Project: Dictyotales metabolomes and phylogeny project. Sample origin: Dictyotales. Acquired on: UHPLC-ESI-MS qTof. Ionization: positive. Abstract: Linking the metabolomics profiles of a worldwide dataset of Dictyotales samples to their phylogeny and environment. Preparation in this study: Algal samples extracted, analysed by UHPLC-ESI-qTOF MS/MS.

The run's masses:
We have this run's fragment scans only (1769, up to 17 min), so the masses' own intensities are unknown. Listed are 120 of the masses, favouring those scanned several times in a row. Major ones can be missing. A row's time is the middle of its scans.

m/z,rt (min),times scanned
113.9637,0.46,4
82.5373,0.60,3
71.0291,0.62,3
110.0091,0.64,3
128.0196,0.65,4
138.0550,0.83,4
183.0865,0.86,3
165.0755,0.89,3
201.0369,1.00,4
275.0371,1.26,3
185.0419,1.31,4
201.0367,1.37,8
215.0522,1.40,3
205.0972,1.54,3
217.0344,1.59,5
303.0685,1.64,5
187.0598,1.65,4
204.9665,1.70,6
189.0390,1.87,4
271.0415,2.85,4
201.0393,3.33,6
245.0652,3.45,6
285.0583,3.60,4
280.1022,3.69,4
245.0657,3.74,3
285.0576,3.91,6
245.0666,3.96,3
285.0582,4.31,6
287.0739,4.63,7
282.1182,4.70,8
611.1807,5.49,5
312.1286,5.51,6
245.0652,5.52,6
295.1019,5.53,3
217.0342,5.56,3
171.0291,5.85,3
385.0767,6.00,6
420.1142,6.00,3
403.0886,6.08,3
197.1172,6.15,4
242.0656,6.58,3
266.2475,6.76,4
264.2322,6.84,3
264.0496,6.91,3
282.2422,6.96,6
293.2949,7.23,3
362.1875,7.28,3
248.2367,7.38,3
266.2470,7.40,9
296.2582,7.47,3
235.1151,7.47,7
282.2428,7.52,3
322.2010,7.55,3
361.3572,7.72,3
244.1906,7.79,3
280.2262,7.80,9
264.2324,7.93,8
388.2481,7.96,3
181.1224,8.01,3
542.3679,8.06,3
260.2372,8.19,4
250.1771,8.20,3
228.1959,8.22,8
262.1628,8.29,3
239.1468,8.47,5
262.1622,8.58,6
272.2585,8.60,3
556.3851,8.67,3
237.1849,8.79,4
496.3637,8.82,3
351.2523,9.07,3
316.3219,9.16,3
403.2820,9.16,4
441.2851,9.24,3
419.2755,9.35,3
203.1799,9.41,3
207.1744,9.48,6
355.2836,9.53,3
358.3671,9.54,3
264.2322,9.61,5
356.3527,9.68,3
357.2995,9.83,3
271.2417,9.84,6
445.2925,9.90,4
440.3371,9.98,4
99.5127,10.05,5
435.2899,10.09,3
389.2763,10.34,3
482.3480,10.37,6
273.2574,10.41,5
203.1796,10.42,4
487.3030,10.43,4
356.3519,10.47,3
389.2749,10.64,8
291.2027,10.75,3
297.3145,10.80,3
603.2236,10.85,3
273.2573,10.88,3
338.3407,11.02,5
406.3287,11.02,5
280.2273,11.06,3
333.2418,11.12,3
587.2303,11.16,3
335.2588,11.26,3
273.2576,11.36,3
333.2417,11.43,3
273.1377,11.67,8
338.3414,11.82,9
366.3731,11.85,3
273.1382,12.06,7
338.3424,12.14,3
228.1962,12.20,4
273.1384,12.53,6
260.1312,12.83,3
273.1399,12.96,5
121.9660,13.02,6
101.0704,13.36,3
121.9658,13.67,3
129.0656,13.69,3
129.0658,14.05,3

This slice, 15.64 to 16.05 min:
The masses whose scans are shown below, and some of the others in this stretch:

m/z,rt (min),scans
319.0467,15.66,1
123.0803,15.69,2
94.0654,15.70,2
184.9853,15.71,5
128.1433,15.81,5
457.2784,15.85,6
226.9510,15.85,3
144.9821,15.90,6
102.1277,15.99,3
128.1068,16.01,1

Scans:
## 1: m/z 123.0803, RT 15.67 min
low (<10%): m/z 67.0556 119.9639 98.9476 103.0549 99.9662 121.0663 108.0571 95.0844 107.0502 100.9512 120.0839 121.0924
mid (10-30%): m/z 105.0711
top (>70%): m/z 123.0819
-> Precursor loses CO to 95.0844.

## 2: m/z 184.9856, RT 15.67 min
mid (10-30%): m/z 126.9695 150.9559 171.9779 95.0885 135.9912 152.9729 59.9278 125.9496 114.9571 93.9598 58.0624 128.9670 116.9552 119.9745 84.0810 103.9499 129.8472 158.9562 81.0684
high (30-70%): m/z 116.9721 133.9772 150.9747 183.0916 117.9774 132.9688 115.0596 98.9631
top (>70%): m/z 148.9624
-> Likely inorganic or metal-containing ion. Confidence 0.65.

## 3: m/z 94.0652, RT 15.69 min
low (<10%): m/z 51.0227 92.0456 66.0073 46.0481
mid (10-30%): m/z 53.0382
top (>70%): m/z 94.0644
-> The ion is C6H8N+. Confidence 1.00.
Peaks: 94.0644 C6H8N+ (precursor) | 53.0382 C4H5+ (loss of C2H3N) | 51.0227 C4H3+ (loss of C2H5N)

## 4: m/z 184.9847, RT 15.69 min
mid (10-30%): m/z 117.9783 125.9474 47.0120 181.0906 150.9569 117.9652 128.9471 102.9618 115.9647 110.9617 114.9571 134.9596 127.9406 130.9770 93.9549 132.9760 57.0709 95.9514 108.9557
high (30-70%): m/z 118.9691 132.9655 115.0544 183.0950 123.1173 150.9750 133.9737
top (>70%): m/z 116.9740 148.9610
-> Likely inorganic or metal-containing ion. Confidence 0.65.

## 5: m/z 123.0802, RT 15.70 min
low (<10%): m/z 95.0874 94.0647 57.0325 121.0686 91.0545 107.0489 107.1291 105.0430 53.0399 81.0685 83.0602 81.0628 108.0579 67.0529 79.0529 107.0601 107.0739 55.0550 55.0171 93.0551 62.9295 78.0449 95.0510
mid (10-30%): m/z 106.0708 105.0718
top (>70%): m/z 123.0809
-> The ion is C8H11O+.

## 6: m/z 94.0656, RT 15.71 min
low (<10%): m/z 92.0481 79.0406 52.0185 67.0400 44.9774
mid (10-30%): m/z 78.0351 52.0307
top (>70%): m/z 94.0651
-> Precursor loses C3H6 to 52.0185. Small ions: 52.0185 C3H2N+.

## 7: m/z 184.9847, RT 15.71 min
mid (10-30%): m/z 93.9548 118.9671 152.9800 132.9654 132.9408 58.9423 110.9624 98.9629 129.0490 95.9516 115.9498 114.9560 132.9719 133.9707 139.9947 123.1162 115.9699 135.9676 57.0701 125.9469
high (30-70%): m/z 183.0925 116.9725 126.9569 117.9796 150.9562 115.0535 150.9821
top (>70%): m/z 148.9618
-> Likely inorganic or metal-containing ion. Confidence 0.65.

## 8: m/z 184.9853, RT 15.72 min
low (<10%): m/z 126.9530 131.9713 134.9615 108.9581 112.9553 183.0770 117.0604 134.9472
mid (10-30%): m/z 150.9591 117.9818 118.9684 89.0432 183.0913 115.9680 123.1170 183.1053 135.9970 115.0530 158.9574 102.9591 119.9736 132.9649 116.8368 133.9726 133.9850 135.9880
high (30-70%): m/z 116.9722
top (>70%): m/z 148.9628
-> Likely inorganic or metal-containing ion. Confidence 0.65.

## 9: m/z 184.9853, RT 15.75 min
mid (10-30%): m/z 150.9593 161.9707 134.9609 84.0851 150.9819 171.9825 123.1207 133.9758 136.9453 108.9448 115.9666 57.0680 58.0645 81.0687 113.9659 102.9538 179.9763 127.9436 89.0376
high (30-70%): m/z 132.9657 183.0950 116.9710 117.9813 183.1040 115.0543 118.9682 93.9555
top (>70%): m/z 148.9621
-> Likely inorganic or metal-containing ion. Confidence 0.65.

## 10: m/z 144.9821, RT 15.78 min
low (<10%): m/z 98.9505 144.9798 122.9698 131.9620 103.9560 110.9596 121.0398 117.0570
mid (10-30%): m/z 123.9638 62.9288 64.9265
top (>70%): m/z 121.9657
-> Likely inorganic or metal-containing ion. Confidence 0.80.

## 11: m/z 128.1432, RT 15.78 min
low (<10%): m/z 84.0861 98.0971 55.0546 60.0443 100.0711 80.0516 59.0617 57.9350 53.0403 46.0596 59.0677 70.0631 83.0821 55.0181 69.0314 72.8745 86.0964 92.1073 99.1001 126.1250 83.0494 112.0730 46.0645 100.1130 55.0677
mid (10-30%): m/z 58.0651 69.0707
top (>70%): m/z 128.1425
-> The ion is C8H18N+. This scan alone may not settle the call.

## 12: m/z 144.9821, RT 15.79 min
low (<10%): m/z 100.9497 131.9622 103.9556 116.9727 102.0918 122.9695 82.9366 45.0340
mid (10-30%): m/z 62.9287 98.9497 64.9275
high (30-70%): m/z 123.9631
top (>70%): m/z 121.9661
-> Likely inorganic or metal-containing ion. Confidence 0.80.

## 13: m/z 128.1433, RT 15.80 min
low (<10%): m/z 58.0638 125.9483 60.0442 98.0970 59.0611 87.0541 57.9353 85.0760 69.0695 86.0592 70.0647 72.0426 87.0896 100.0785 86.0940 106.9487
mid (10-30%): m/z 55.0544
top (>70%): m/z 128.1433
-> The ion is C8H18N+. This scan alone may not settle the call.

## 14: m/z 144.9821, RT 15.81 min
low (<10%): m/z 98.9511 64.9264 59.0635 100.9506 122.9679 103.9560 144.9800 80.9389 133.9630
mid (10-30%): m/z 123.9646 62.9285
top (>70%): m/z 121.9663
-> Likely inorganic or metal-containing ion. Confidence 0.80.

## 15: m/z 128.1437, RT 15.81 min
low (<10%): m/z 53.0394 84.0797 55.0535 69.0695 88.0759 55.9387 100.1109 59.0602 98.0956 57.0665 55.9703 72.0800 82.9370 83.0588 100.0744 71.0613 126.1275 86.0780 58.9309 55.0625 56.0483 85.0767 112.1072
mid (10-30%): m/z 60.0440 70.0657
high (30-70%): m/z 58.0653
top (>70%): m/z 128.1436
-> C8H18N+; most likely C8H17N as [M+H]+. No structure assigned. Confidence 0.83.
Peaks: 128.1436 C8H18N+ (precursor) | 98.0956 C6H12N+ (loss of C2H6) | 84.0797 C5H10N+ (loss of C3H8) | 72.0800 C4H10N+ (loss of C4H8) | 70.0657 C4H8N+ (loss of C4H10) | 69.0695 C5H9+ (loss of C3H9N) | 58.0653 C3H8N+ (loss of C5H10) | 55.0535 C4H7+ (loss of C4H11N) | 53.0394 C4H5+

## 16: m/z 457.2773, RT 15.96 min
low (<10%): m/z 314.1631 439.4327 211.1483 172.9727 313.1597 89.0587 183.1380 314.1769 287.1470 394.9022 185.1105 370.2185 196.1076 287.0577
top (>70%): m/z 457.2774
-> Tentative composition C22H42NaO8+.

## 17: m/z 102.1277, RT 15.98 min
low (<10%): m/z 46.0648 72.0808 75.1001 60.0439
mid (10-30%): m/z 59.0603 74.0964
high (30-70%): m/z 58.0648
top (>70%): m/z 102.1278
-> Likely Triethylamine, CCN(CC)CC (C6H15N, [M+H]+). Confidence 0.82.
Peaks: 102.1278 C6H16N+ (precursor) | 74.0964 C4H12N+ (loss of C2H4) | 72.0808 C4H10N+ (loss of C2H6) | 58.0648 C3H8N+ (loss of C3H8) | 46.0648 C2H8N+ (loss of C4H8)
Chance of each structure for C6H15N [M+H]+: Triethylamine, CCN(CC)CC (0.82) | something else (0.18)

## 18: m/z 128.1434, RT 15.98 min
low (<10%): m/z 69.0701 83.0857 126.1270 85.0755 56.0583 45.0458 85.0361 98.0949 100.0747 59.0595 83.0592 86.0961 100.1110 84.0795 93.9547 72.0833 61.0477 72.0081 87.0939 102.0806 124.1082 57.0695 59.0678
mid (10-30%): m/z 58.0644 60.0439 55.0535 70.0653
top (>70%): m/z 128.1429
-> C8H18N+; most likely C8H17N as [M+H]+. No structure assigned. Confidence 0.96.
Peaks: 128.1429 C8H18N+ (precursor) | 100.1110 C6H14N+ (loss of C2H4) | 86.0961 C5H12N+ (loss of C3H6) | 83.0857 C6H11+ (loss of C2H7N) | 70.0653 C4H8N+ (loss of C4H10) | 69.0701 C5H9+ (loss of C3H9N) | 58.0644 C3H8N+ (loss of C5H10) | 55.0535 C4H7+ (loss of C4H11N)

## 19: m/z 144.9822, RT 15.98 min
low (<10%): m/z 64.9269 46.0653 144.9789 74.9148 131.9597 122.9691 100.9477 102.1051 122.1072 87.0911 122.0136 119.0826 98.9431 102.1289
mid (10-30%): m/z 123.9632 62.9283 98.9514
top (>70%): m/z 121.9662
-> Likely inorganic or metal-containing ion. Confidence 0.80.

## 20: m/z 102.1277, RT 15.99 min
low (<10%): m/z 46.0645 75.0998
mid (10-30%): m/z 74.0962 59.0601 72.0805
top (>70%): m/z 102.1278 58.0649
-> Likely Triethylamine, CCN(CC)CC (C6H15N, [M+H]+). Confidence 0.82. Likely class: Organonitrogen compounds.
Peaks: 102.1278 C6H16N+ (precursor) | 74.0962 C4H12N+ (loss of C2H4) | 72.0805 C4H10N+ (loss of C2H6) | 58.0649 C3H8N+ (loss of C3H8) | 46.0645 C2H8N+ (loss of C4H8)
Chance of each structure for C6H15N [M+H]+: Triethylamine, CCN(CC)CC (0.82) | something else (0.18)

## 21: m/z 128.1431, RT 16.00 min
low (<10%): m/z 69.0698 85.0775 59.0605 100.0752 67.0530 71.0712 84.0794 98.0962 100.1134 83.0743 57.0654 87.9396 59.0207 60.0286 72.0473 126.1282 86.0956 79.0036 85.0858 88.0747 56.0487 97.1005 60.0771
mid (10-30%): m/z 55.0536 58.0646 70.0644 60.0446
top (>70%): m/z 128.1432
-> The ion is C8H18N+. This scan alone may not settle the call.

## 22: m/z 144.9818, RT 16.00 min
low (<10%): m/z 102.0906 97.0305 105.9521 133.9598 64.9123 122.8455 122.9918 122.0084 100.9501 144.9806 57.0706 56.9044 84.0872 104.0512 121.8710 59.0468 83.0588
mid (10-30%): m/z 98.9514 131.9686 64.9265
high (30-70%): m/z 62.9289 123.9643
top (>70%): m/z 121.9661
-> Likely inorganic or metal-containing ion. Confidence 0.80.

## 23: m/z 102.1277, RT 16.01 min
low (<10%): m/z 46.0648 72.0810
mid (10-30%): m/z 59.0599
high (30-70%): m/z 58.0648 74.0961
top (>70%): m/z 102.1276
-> Likely Triethylamine, CCN(CC)CC (C6H15N, [M+H]+). Confidence 0.82. Likely class: Organonitrogen compounds.
Peaks: 102.1276 C6H16N+ (precursor) | 74.0961 C4H12N+ (loss of C2H4) | 72.0810 C4H10N+ (loss of C2H6) | 58.0648 C3H8N+ (loss of C3H8) | 46.0648 C2H8N+ (loss of C4H8)
Chance of each structure for C6H15N [M+H]+: Triethylamine, CCN(CC)CC (0.82) | something else (0.18)

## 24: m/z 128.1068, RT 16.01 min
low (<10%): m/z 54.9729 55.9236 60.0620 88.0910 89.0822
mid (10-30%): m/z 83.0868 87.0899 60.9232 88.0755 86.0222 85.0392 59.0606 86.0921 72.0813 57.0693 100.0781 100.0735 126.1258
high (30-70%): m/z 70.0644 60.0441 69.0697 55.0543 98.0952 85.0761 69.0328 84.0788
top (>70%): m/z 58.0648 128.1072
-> C7H14NO+; most likely C7H13NO as [M+H]+. No structure assigned. Confidence 0.82.
Peaks: 128.1072 C7H14NO+ (precursor) | 88.0755 C4H10NO+ (loss of C3H4) | 72.0813 C4H10N+ (loss of C3H4O) | 70.0644 C4H8N+ (loss of C3H6O) | 69.0697 C5H9+ (loss of C2H5NO) | 69.0328 C4H5O+ (loss of C3H9N) | 60.0441 C2H6NO+ (loss of C5H8) | 58.0648 C3H8N+ (loss of C4H6O) | 57.0693 C4H9+ (loss of C3H5NO) | 55.0543 C4H7+ (loss of C3H7NO)

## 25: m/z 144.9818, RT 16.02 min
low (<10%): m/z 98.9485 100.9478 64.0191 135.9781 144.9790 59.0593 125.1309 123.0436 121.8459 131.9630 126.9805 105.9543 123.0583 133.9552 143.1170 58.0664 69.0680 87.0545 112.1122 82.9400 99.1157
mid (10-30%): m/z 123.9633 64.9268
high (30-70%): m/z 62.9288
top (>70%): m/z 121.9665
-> Likely inorganic or metal-containing ion. Confidence 0.80.

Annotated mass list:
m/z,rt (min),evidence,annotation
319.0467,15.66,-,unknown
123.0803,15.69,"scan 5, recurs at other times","probably C8H11O+ (perhaps background, or a peak's tail)"
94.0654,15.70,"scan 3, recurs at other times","C6H8N+ (perhaps background, or a peak's tail)"
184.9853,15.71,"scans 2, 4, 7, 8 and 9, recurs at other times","probably an inorganic or metal-containing ion (perhaps background, or a peak's tail)"
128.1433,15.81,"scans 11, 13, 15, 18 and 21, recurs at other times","probably C8H17N [M+H]+ (perhaps background, or a peak's tail)"
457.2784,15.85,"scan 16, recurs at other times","tentatively C22H42NaO8+ (perhaps background, or a peak's tail)"
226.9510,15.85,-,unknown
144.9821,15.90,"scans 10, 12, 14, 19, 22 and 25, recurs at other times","probably an inorganic or metal-containing ion (perhaps background, or a peak's tail)"
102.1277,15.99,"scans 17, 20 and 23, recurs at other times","likely Triethylamine, C6H15N [M+H]+, usually a lab contaminant (perhaps background, or a peak's tail)"
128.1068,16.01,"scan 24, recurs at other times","probably C7H13NO [M+H]+ (perhaps background, or a peak's tail)"